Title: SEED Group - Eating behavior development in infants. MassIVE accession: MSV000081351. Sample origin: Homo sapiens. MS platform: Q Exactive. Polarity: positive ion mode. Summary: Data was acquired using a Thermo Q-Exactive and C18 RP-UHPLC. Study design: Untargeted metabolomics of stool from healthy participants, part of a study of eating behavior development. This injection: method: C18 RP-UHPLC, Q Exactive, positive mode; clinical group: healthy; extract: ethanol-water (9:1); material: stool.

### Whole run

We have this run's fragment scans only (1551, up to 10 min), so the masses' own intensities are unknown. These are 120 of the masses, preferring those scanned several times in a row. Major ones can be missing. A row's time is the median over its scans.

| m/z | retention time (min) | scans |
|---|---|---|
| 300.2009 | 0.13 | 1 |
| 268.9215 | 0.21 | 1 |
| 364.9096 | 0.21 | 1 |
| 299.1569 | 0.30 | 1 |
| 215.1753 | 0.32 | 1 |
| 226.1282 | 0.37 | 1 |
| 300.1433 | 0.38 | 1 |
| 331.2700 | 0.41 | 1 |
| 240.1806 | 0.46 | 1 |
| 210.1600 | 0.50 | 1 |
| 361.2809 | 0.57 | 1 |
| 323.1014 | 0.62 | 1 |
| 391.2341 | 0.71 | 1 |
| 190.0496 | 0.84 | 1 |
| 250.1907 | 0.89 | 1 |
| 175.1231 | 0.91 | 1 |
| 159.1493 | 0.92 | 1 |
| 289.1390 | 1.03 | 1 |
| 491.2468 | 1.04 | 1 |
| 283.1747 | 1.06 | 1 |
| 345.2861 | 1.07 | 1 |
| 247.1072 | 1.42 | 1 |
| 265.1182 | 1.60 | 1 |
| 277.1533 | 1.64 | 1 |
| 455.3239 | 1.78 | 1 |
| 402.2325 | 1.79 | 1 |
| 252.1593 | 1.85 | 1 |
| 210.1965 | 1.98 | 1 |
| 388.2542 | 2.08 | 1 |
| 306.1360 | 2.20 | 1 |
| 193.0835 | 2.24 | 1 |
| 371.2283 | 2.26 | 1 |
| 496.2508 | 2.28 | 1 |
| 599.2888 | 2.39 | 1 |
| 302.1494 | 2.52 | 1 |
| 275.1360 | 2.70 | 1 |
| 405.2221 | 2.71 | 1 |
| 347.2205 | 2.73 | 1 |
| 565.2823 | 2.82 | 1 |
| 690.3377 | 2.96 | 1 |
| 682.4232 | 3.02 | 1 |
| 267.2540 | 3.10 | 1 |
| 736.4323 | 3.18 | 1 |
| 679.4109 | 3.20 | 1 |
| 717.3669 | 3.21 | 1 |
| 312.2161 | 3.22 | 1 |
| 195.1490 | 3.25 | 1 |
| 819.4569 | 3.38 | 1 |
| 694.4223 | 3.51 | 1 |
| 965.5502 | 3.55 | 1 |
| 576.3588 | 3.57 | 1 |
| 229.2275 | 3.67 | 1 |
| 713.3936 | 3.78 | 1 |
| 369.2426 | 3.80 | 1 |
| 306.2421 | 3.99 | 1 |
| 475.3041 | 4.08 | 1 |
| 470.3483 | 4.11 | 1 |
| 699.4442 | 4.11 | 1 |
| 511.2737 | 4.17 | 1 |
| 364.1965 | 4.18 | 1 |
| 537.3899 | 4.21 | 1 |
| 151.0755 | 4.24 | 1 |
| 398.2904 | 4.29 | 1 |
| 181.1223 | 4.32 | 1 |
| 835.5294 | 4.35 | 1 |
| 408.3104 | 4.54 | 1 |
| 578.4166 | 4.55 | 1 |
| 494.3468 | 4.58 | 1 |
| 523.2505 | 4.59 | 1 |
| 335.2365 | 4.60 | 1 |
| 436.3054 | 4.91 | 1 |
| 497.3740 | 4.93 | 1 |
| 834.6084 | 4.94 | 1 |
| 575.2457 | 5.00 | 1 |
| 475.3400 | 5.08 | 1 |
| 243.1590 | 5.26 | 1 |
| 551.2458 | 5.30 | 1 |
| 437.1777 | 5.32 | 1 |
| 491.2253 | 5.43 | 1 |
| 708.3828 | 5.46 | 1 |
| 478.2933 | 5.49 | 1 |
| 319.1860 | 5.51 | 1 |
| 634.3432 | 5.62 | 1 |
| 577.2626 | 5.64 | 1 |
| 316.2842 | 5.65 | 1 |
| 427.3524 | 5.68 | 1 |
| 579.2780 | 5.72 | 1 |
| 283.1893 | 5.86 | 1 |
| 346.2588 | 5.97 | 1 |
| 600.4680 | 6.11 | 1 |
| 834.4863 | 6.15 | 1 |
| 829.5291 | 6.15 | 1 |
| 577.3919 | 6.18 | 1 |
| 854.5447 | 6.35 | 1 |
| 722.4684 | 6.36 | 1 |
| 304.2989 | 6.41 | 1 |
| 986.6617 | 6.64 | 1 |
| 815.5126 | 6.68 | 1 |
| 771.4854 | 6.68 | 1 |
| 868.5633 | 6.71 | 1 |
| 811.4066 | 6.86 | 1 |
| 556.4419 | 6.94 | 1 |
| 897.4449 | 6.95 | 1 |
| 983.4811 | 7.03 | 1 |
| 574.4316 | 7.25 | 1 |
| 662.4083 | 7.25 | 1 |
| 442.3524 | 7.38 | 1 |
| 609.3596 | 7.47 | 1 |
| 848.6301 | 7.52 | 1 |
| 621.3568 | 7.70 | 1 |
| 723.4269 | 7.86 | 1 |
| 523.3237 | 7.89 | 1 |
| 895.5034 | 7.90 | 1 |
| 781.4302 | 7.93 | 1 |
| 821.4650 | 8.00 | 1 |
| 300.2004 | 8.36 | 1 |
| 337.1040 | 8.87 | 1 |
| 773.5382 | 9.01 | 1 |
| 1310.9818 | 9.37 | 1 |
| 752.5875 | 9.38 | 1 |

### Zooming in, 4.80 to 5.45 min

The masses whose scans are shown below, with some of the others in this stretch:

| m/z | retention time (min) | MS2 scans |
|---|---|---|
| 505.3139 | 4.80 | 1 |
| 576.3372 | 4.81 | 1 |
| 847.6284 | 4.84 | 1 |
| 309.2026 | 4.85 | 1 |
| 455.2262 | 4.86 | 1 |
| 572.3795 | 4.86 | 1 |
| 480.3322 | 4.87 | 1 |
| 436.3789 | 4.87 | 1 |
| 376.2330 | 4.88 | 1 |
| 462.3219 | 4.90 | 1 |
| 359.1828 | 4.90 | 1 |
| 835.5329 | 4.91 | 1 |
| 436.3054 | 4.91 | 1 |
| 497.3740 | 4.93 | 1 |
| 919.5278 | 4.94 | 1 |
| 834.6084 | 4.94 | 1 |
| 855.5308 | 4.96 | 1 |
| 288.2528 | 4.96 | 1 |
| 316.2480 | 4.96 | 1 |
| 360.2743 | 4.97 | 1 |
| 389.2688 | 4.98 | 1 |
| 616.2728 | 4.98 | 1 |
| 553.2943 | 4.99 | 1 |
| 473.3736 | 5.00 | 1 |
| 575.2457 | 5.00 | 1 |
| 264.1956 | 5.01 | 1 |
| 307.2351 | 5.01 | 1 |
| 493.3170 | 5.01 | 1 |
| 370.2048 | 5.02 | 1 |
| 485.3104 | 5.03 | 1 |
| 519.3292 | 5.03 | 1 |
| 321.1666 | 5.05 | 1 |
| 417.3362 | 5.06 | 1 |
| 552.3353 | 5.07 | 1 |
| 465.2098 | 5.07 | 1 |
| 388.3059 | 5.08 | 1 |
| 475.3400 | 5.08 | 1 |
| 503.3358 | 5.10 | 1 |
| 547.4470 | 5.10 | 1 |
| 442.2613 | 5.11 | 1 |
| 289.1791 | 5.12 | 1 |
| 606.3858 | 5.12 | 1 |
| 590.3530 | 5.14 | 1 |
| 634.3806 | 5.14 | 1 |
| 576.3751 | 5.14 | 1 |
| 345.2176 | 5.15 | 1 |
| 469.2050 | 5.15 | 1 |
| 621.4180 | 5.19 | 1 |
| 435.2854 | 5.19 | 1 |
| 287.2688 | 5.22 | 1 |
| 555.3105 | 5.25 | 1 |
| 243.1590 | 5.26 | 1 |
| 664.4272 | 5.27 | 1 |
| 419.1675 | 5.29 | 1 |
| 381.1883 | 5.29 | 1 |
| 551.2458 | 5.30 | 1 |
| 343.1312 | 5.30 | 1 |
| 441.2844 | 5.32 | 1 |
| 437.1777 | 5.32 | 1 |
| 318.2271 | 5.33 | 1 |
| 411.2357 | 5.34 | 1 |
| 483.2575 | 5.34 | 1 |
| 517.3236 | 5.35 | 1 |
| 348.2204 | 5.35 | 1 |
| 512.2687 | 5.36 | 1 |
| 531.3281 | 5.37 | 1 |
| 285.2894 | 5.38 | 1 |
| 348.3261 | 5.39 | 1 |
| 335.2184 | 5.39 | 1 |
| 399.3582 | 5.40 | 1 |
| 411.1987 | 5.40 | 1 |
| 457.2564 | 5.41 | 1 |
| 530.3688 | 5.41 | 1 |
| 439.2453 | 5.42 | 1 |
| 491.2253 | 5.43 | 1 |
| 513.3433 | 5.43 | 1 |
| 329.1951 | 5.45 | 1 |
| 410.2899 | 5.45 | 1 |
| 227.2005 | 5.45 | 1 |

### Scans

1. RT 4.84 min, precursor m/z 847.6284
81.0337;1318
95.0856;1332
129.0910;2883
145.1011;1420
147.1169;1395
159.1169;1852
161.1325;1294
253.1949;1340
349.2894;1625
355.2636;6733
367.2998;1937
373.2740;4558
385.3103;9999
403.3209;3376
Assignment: Fragments with one fitting formula: 161.1325 C12H17+, 159.1169 C12H15+, 147.1169 C11H15+, 145.1011 C11H13+, 129.0910 C7H13O2+, 95.0856 C7H11+, 81.0337 C5H5O+.

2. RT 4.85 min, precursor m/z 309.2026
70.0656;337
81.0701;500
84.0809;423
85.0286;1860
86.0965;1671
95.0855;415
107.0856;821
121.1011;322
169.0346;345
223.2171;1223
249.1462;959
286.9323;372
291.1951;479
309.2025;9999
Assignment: Fragments with one fitting formula: 107.0856 C8H11+, 95.0855 C7H11+, 86.0965 C5H12N+, 85.0286 C4H5O2+, 84.0809 C5H10N+, 81.0701 C6H9+, 70.0656 C4H8N+. Often a marker: 86.0965 (leucine or isoleucine immonium), 84.0809 (lysine or pipecolate immonium), 70.0656 (proline immonium); isomers are possible.

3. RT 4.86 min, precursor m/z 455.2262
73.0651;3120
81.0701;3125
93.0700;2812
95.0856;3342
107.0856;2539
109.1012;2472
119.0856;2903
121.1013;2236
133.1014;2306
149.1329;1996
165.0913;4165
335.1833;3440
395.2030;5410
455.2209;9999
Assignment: Fragments with one fitting formula: 149.1329 C11H17+, 121.1013 C9H13+, 119.0856 C9H11+, 109.1012 C8H13+, 107.0856 C8H11+, 95.0856 C7H11+, 93.0700 C7H9+, 81.0701 C6H9+, 73.0651 C4H9O+.

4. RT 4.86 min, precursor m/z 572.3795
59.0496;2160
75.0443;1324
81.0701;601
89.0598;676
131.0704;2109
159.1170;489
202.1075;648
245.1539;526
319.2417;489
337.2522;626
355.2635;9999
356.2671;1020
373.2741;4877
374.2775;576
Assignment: C30H54NO9+; most likely C30H50O9 as [M+NH4]+. No structure assigned. Some main peaks are unassigned, so the spectrum may be mixed.

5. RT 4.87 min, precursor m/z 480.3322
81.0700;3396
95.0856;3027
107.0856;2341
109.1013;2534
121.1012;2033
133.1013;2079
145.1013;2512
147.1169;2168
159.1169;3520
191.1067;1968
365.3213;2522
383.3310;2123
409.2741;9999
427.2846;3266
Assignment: C27H46NO6+; most likely C27H42O6 as [M+NH4]+. No structure assigned. (p = 0.83). Class: Steroids and steroid derivatives.
Peaks:
- 81.0700 = C6H9+
- 95.0856 = C7H11+
- 107.0856 = C8H11+
- 109.1013 = C8H13+
- 121.1012 = C9H13+
- 145.1013 = C11H13+
- 147.1169 = C11H15+
- 159.1169 = C12H15+
- 191.1067 = C12H15O2+
- 409.2741 = C27H37O3+
- 427.2846 = C27H39O4+ loss of 2 H2O + NH3

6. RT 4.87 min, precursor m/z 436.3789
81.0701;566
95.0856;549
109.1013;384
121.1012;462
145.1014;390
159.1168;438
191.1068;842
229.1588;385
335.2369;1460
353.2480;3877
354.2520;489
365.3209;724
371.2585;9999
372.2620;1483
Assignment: Ion formula C27H50NO3+; adduct and structure open. A better scan would help confirm this. Some main peaks are unassigned, so the spectrum may be mixed.

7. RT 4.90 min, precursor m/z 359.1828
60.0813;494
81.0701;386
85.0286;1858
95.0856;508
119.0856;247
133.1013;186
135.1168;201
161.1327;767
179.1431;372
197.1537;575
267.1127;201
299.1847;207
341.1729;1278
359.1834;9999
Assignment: C19H28NaO5+; most likely C19H28O5 as [M+Na]+. No structure assigned. (p = 0.91).
Peaks:
- 81.0701 = C6H9+
- 85.0286 = C4H5O2+
- 95.0856 = C7H11+
- 119.0856 = C9H11+
- 135.1168 = C10H15+
- 161.1327 = C12H17+
- 179.1431 = C12H19O+
- 197.1537 = C12H21O2+
- 299.1847 = C16H27O5+ loss of C3HNa
- 341.1729 = C19H26NaO4+ loss of H2O
- 359.1834 = C19H28NaO5+ precursor

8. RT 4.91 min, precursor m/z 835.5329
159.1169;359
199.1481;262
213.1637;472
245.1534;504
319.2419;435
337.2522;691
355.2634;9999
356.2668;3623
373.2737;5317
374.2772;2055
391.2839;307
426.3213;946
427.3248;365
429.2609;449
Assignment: Tentative composition C48H76NaO10+. This spectrum alone may not be enough to confirm it. (p = 0.61).
Peaks:
- 213.1637 = C16H21+
- 245.1534 = C16H21O2+
- 319.2419 = C24H31+
- 337.2522 = C24H33O+
- 355.2634 = C24H35O2+
- 373.2737 = C24H37O3+
- 429.2609 = C24H38NaO5+
Structure candidates for C24H38O5 [2M+Na]+, most likely first:
- 7-Ketodeoxycholic acid, CC(CCC(=O)O)C1CCC2C3C(=O)CC4CC(O)CCC4(C)C3CC(O)C12C 0.29
- other 0.71

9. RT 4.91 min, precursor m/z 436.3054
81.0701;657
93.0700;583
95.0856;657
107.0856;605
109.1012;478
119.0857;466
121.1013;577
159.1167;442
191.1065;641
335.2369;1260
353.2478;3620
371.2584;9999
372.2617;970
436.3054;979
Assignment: Tentative composition C25H42NO5+. A better scan would help confirm this. (p = 0.88).
Peaks:
- 81.0701 = C6H9+
- 93.0700 = C7H9+
- 95.0856 = C7H11+
- 107.0856 = C8H11+
- 109.1012 = C8H13+
- 119.0857 = C9H11+
- 121.1013 = C9H13+
- 159.1167 = C12H15+
- 191.1065 = C12H15O2+
- 335.2369 = C24H31O+
- 353.2478 = C24H33O2+
- 371.2584 = C24H35O3+
- 436.3054 = C25H42NO5+ precursor

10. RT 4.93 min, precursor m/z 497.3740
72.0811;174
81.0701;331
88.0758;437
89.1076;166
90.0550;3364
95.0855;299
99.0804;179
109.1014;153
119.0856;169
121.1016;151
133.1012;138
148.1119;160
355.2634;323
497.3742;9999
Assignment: Tentative composition C31H49N2O3+. (p = 0.61).
Peaks:
- 72.0811 = C4H10N+
- 81.0701 = C6H9+
- 88.0758 = C4H10NO+
- 89.1076 = C4H13N2+
- 90.0550 = C3H8NO2+
- 95.0855 = C7H11+
- 99.0804 = C6H11O+
- 109.1014 = C8H13+
- 119.0856 = C9H11+
- 121.1016 = C9H13+
- 148.1119 = C10H14N+
- 355.2634 = C24H35O2+
- 497.3742 = C31H49N2O3+ precursor

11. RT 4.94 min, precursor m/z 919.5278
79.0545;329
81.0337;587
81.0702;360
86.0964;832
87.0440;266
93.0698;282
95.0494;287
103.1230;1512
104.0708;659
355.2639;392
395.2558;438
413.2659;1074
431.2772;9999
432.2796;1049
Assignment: Fragments with one fitting formula: 104.0708 C4H10NO2+, 103.1230 C5H15N2+, 86.0964 C5H12N+, 81.0337 C5H5O+.

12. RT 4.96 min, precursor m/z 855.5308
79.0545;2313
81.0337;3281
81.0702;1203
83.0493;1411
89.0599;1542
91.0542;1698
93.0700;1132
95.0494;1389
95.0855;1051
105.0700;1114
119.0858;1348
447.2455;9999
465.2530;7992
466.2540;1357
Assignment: Fragments with one fitting formula: 119.0858 C9H11+, 105.0700 C8H9+, 95.0855 C7H11+, 95.0494 C6H7O+, 93.0700 C7H9+, 91.0542 C7H7+, 89.0599 C4H9O2+, 83.0493 C5H7O+, 81.0702 C6H9+, 81.0337 C5H5O+, 79.0545 C6H7+. Often a marker: 91.0542 (benzyl or tropylium), 89.0599 (polyethylene glycol unit); isomers are possible.

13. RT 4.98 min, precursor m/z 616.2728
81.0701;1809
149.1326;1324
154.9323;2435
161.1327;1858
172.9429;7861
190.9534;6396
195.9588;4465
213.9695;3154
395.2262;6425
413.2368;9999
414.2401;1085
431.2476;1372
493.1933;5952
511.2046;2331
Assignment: Fragments with one fitting formula: 161.1327 C12H17+, 149.1326 C11H17+, 81.0701 C6H9+.

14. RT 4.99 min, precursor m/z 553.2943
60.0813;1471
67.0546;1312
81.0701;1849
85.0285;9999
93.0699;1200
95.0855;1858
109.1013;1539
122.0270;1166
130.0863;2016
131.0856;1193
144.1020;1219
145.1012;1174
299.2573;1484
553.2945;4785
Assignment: Ranked ion formulas (unconfirmed): C28H45N2O7S+ 0.43. Fragments with one fitting formula: 145.1012 C11H13+, 144.1020 C7H14NO2+, 131.0856 C10H11+, 130.0863 C6H12NO2+, 109.1013 C8H13+, 95.0855 C7H11+, 93.0699 C7H9+, 85.0285 C4H5O2+, 81.0701 C6H9+, 67.0546 C5H7+, 60.0813 C3H10N+. Often a marker: 85.0285 (the acylcarnitine marker); isomers are possible.

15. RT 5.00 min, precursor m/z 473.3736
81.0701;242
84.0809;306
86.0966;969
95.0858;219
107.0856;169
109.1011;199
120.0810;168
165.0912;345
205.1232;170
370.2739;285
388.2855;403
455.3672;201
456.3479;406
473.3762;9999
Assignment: Tentative composition C29H49N2O3+. (p = 0.78).
Peaks:
- 81.0701 = C6H9+
- 84.0809 = C5H10N+
- 86.0966 = C5H12N+
- 95.0858 = C7H11+
- 107.0856 = C8H11+
- 109.1011 = C8H13+
- 120.0810 = C8H10N+
- 165.0912 = C10H13O2+
- 205.1232 = C13H17O2+
- 370.2739 = C24H36NO2+
- 388.2855 = C24H38NO3+ loss of C5H11N
- 456.3479 = C29H46NO3+ loss of NH3
- 473.3762 = C29H49N2O3+ precursor

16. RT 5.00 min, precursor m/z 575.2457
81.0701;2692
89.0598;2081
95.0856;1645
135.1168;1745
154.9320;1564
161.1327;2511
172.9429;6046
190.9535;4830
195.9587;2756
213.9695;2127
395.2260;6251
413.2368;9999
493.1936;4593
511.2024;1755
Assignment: Fragments with one fitting formula: 161.1327 C12H17+, 135.1168 C10H15+, 95.0856 C7H11+, 89.0598 C4H9O2+, 81.0701 C6H9+. Often a marker: 89.0598 (polyethylene glycol unit); isomers are possible.

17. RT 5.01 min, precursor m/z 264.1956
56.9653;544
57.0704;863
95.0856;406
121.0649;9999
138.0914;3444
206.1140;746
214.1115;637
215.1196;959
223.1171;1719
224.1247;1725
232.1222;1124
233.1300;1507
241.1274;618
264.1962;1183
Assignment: [M+H]+ of C16H25NO2, probably N-[2-(4-hydroxyphenyl)ethyl]octanamide, CCCCCCCC(=O)NCCc1ccc(O)cc1. (p = 0.77). Class: Phenols.
Peaks:
- 57.0704 = C4H9+ from *CCCC
- 95.0856 = C7H11+
- 121.0649 = C8H9O+
- 138.0914 = C8H12NO+
- 264.1962 = C16H26NO2+ precursor
Structure candidates for C16H25NO2 [M+H]+, most likely first:
- N-[2-(4-hydroxyphenyl)ethyl]octanamide, CCCCCCCC(=O)NCCc1ccc(O)cc1 0.77
- other 0.23

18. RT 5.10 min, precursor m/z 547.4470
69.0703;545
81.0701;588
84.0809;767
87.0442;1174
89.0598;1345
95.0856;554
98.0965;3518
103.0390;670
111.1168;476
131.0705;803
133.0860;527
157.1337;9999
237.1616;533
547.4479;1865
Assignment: Ranked ion formulas (unconfirmed): C33H59N2O4+ 0.83. The first would be C33H58N2O4 as [M+H]+. Under C33H59N2O4+: fragment formulas: 157.1337 C8H17N2O+, 131.0705 C6H11O3+, 111.1168 C8H15+, 103.0390 C4H7O3+, 98.0965 C6H12N+, 95.0856 C7H11+, 87.0442 C4H7O2+, 84.0809 C5H10N+, 81.0701 C6H9+, 69.0703 C5H9+.

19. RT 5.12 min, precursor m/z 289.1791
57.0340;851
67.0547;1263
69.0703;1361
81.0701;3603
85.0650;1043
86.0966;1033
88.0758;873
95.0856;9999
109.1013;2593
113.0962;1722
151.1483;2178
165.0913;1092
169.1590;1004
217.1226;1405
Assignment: The ion is best explained as C18H25O3+.
Peaks:
- 57.0340 = C3H5O+
- 67.0547 = C5H7+
- 69.0703 = C5H9+
- 81.0701 = C6H9+
- 85.0650 = C5H9O+
- 95.0856 = C7H11+
- 109.1013 = C8H13+
- 113.0962 = C7H13O+
- 151.1483 = C11H19+
- 165.0913 = C10H13O2+
- 169.1590 = C11H21O+
- 217.1226 = C14H17O2+ loss of C4H8O

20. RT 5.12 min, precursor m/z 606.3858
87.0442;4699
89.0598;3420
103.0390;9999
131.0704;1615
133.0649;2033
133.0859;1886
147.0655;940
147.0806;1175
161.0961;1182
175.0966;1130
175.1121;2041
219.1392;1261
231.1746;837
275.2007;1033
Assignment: C30H56NO11+; most likely C30H52O11 as [M+NH4]+. No structure assigned. (p = 0.97). Class: Benzene and substituted derivatives.
Peaks:
- 87.0442 = C4H7O2+
- 89.0598 = C4H9O2+
- 103.0390 = C4H7O3+
- 131.0704 = C6H11O3+
- 133.0649 = C9H9O+
- 147.0655 = C6H11O4+
- 147.0806 = C10H11O+
- 161.0961 = C11H13O+
- 175.0966 = C8H15O4+
- 175.1121 = C12H15O+
- 231.1746 = C16H23O+
- 275.2007 = C18H27O2+

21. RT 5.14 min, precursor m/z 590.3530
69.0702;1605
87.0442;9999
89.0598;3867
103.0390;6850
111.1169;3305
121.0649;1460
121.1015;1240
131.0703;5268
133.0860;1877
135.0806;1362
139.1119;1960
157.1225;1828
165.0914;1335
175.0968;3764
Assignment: C29H52NO11+; most likely C29H48O11 as [M+NH4]+. No structure assigned. (p = 0.96).
Peaks:
- 69.0702 = C5H9+
- 87.0442 = C4H7O2+
- 89.0598 = C4H9O2+
- 103.0390 = C4H7O3+
- 111.1169 = C8H15+
- 121.0649 = C8H9O+
- 121.1015 = C9H13+
- 131.0703 = C6H11O3+
- 135.0806 = C9H11O+
- 139.1119 = C9H15O+
- 157.1225 = C9H17O2+
- 165.0914 = C10H13O2+
- 175.0968 = C8H15O4+

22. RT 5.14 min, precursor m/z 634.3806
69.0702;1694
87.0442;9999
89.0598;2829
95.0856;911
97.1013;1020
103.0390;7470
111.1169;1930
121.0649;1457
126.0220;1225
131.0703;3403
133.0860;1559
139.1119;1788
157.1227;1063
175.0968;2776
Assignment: C31H56NO12+; most likely C31H52O12 as [M+NH4]+. No structure assigned. (p = 0.97).
Peaks:
- 69.0702 = C5H9+
- 87.0442 = C4H7O2+
- 89.0598 = C4H9O2+
- 95.0856 = C7H11+
- 97.1013 = C7H13+
- 103.0390 = C4H7O3+
- 111.1169 = C8H15+
- 121.0649 = C8H9O+
- 131.0703 = C6H11O3+
- 139.1119 = C9H15O+
- 157.1227 = C9H17O2+
- 175.0968 = C8H15O4+

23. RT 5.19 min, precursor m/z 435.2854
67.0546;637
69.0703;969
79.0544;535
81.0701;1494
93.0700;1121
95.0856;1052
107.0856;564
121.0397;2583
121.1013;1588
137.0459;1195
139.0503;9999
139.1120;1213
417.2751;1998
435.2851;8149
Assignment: Ion formula C24H39N2O5+; adduct and structure open. (p = 0.97).
Peaks:
- 67.0546 = C5H7+
- 69.0703 = C5H9+
- 79.0544 = C6H7+
- 81.0701 = C6H9+
- 93.0700 = C7H9+
- 95.0856 = C7H11+
- 107.0856 = C8H11+
- 121.0397 = C6H5N2O+
- 121.1013 = C9H13+
- 139.0503 = C6H7N2O2+
- 139.1120 = C9H15O+
- 417.2751 = C24H37N2O4+ loss of H2O
- 435.2851 = C24H39N2O5+ precursor

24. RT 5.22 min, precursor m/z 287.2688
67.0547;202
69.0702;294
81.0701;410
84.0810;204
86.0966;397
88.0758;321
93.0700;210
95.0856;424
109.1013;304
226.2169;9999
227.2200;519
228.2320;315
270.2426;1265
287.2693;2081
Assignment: C16H35N2O2+; most likely C16H34N2O2 as [M+H]+. No structure assigned. (p = 0.95).
Peaks:
- 81.0701 = C6H9+
- 95.0856 = C7H11+
- 226.2169 = C14H28NO+ loss of C2H7NO
- 270.2426 = C16H32NO2+ loss of NH3
- 287.2693 = C16H35N2O2+ precursor
Structure candidates for C16H34N2O2 [M+H]+, most likely first:
- N-[2-(2-hydroxyethylamino)ethyl]dodecanamide, CCCCCCCCCCCC(=O)NCCNCCO 0.46
- other 0.54

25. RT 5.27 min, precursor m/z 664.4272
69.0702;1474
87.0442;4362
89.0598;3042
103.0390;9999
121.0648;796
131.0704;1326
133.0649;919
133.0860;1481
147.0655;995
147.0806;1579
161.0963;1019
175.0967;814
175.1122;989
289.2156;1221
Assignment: C33H62NO12+; most likely C33H58O12 as [M+NH4]+. No structure assigned. (p = 0.92). Class: Benzene and substituted derivatives.
Peaks:
- 69.0702 = C5H9+
- 87.0442 = C4H7O2+
- 89.0598 = C4H9O2+
- 103.0390 = C4H7O3+
- 121.0648 = C8H9O+
- 131.0704 = C6H11O3+
- 133.0649 = C9H9O+
- 147.0655 = C6H11O4+
- 147.0806 = C10H11O+
- 161.0963 = C11H13O+
- 175.0967 = C8H15O4+
- 175.1122 = C12H15O+
- 289.2156 = C19H29O2+

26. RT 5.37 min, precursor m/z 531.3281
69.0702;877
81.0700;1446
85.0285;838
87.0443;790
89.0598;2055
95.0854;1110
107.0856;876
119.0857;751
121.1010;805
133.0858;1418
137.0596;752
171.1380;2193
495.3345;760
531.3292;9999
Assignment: Ranked ion formulas (unconfirmed): C26H47N2O9+ 0.45. Fragments with one fitting formula: 171.1380 C10H19O2+, 121.1010 C9H13+, 119.0857 C9H11+, 107.0856 C8H11+, 95.0854 C7H11+, 89.0598 C4H9O2+, 87.0443 C4H7O2+, 85.0285 C4H5O2+, 81.0700 C6H9+, 69.0702 C5H9+. Often a marker: 89.0598 (polyethylene glycol unit); isomers are possible.

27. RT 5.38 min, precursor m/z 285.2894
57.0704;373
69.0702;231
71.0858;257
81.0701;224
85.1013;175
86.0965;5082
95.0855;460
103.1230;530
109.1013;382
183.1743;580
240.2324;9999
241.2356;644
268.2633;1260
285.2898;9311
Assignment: Level 3: related to the [M+H]+ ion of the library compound, CCCCCCCCCC(=O)NCCCCCN, with +C2H4 (+28.0313 Da). Ion C17H37N2O+, neutral C17H36N2O. Suggests C2H4 more (chain two carbons longer, or two methyls). The formula is firmer than the structure.
Peaks:
- 69.0702 = C5H9+
- 71.0858 = C5H11+
- 81.0701 = C6H9+
- 85.1013 = C6H13+
- 86.0965 = C5H12N+
- 95.0855 = C7H11+
- 103.1230 = C5H15N2+
- 109.1013 = C8H13+
- 183.1743 = C12H23O+
- 240.2324 = C15H30NO+ loss of C2H7N
- 268.2633 = C17H34NO+ loss of NH3
- 285.2898 = C17H37N2O+ precursor

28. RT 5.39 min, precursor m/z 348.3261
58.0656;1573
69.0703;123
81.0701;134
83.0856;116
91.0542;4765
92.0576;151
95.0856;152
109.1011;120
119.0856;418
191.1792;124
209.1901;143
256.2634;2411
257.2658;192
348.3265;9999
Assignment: C23H42NO+; most likely C23H42NO as [M]+. No structure assigned. (p = 0.92). Class: Benzene and substituted derivatives.
Peaks:
- 58.0656 = C3H8N+
- 91.0542 = C7H7+
- 119.0856 = C9H11+
- 256.2634 = C16H34NO+ loss of C7H8
- 348.3265 = C23H42NO+ precursor
Structure candidates for C23H42NO [M]+, most likely first:
- CCCCCCCCCCCCC(O)C[N+](C)(C)Cc1ccccc1 (in silico) 0.08
- CC(O)CCCCCCCCCCCC[N+](C)(C)Cc1ccccc1 (in silico) 0.03
- other 0.89

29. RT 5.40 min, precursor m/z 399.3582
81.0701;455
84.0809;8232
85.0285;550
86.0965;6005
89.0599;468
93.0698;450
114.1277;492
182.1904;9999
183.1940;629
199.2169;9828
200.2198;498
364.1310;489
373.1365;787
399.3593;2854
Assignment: Ranked ion formulas (unconfirmed): C23H47N2O3+ 0.53. The first would be C23H46N2O3 as [M+H]+. Under C23H47N2O3+: fragment formulas: 199.2169 C12H27N2+, 182.1904 C12H24N+, 114.1277 C7H16N+, 93.0698 C7H9+, 86.0965 C5H12N+, 85.0285 C4H5O2+, 84.0809 C5H10N+, 81.0701 C6H9+.

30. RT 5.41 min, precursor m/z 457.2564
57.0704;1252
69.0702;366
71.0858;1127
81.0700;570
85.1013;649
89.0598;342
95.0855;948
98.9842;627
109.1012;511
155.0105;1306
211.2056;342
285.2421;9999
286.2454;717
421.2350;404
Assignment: A weak lead: LPG 14:0, C20H41O9P, [M+H]+. (p = 0.67).
Peaks:
- 57.0704 = C4H9+
- 71.0858 = C5H11+
- 81.0700 = C6H9+
- 85.1013 = C6H13+
- 95.0855 = C7H11+
- 98.9842 = H4O4P+
- 109.1012 = C8H13+
- 155.0105 = C3H8O5P+
- 285.2421 = C17H33O3+
- 421.2350 = C20H38O7P+ loss of 2 H2O

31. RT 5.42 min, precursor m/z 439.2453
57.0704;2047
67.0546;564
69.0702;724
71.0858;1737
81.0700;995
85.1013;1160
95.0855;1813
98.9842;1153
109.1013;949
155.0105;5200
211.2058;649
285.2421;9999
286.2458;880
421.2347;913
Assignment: Comes out with scan 30, and the two masses fit one molecule, C20H41O9P, as [M+H]+ there and [M+H-H2O]+ here. That would make the ion C20H40O8P+.
Peaks:
- 57.0704 = C4H9+
- 67.0546 = C5H7+
- 69.0702 = C5H9+
- 71.0858 = C5H11+
- 81.0700 = C6H9+
- 85.1013 = C6H13+
- 95.0855 = C7H11+
- 98.9842 = H4O4P+
- 109.1013 = C8H13+
- 155.0105 = C3H8O5P+
- 211.2058 = C14H27O+
- 285.2421 = C17H33O3+
- 421.2347 = C20H38O7P+ loss of H2O

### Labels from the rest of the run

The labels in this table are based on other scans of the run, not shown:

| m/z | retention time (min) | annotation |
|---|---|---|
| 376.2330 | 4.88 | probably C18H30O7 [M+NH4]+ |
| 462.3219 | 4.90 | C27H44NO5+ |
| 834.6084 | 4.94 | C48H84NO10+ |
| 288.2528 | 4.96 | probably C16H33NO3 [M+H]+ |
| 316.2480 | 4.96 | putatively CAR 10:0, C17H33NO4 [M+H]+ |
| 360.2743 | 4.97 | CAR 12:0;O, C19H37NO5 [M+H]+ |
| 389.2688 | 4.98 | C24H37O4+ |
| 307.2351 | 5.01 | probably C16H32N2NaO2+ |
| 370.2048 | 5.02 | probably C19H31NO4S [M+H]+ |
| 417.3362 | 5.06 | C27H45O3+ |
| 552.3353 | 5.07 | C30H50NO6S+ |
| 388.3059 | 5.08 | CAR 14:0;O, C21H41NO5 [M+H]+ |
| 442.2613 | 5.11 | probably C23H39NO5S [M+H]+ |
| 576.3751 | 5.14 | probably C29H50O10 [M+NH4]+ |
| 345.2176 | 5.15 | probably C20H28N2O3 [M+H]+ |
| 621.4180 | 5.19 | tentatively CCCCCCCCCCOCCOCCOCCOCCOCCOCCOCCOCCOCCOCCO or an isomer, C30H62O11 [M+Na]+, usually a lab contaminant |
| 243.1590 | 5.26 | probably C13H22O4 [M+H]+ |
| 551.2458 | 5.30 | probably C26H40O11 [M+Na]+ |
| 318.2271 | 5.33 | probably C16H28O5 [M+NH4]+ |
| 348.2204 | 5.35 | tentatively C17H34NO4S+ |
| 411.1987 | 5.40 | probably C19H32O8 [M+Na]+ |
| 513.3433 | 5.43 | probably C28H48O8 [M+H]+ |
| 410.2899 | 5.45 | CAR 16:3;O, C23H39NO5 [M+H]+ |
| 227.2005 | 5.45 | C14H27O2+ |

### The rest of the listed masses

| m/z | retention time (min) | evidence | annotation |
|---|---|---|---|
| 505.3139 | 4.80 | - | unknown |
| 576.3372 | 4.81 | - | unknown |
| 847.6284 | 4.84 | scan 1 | unknown |
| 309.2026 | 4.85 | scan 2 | unknown |
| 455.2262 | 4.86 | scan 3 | unknown |
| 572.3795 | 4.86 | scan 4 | probably C30H50O9 [M+NH4]+ (the spectrum may be mixed) |
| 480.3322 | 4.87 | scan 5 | probably C27H42O6 [M+NH4]+ |
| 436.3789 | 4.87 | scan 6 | probably C27H50NO3+ (the spectrum may be mixed) |
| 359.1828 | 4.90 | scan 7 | probably C19H28O5 [M+Na]+ |
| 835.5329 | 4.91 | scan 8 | tentatively C48H76NaO10+ |
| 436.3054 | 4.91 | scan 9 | tentatively C25H42NO5+ |
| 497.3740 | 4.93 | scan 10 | tentatively C31H49N2O3+ |
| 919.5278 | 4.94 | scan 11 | unknown |
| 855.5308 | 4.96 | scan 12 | unknown |
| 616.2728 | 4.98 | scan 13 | unknown |
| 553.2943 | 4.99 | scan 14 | unknown |
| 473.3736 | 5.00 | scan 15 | tentatively C29H49N2O3+ |
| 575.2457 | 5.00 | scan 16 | unknown |
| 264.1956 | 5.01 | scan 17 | likely N-[2-(4-hydroxyphenyl)ethyl]octanamide, C16H25NO2 [M+H]+ |
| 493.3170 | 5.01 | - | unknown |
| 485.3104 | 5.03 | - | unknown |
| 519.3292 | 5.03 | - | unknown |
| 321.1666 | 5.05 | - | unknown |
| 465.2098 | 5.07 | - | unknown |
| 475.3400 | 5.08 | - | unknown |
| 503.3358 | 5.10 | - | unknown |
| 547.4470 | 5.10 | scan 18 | unknown |
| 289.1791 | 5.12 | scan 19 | C18H25O3+ |
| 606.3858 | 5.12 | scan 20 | probably C30H52O11 [M+NH4]+ |
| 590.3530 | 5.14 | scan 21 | probably C29H48O11 [M+NH4]+ |
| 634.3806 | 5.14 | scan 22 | probably C31H52O12 [M+NH4]+ |
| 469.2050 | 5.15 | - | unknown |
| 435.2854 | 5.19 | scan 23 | C24H39N2O5+ |
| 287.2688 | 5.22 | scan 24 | probably C16H34N2O2 [M+H]+ |
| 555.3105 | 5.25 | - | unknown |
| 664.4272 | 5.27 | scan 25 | probably C33H58O12 [M+NH4]+ |
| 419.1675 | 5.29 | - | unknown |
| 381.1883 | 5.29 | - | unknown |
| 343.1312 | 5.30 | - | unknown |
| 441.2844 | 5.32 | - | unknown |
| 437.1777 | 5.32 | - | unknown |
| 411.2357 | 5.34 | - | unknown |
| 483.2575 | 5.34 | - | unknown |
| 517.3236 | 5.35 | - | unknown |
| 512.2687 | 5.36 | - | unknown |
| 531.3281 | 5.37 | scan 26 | unknown |
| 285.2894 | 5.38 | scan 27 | probably C17H36N2O [M+H]+ |
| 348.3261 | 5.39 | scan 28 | probably C23H42NO [M]+ |
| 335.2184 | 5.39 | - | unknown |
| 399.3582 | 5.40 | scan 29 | unknown |
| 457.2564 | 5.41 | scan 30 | tentatively LPG 14:0, C20H41O9P [M+H]+ |
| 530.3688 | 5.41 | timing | probably [M+NH4]+ of the molecule that gives 513.3433 (C28H48O8) |
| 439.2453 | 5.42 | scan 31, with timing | probably [M+H-H2O]+ of the molecule that gives 457.2564 (tentatively LPG 14:0) |
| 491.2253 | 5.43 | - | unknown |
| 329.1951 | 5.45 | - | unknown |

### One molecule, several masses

- At 5.41 min, 2 masses probably come from one molecule, tentatively LPG 14:0 (C20H41O9P): 457.2564 [M+H]+ and 439.2453 [M+H-H2O]+.
- At 5.43 min, 2 masses probably come from one molecule, C28H48O8: 513.3433 [M+H]+ and 530.3688 [M+NH4]+.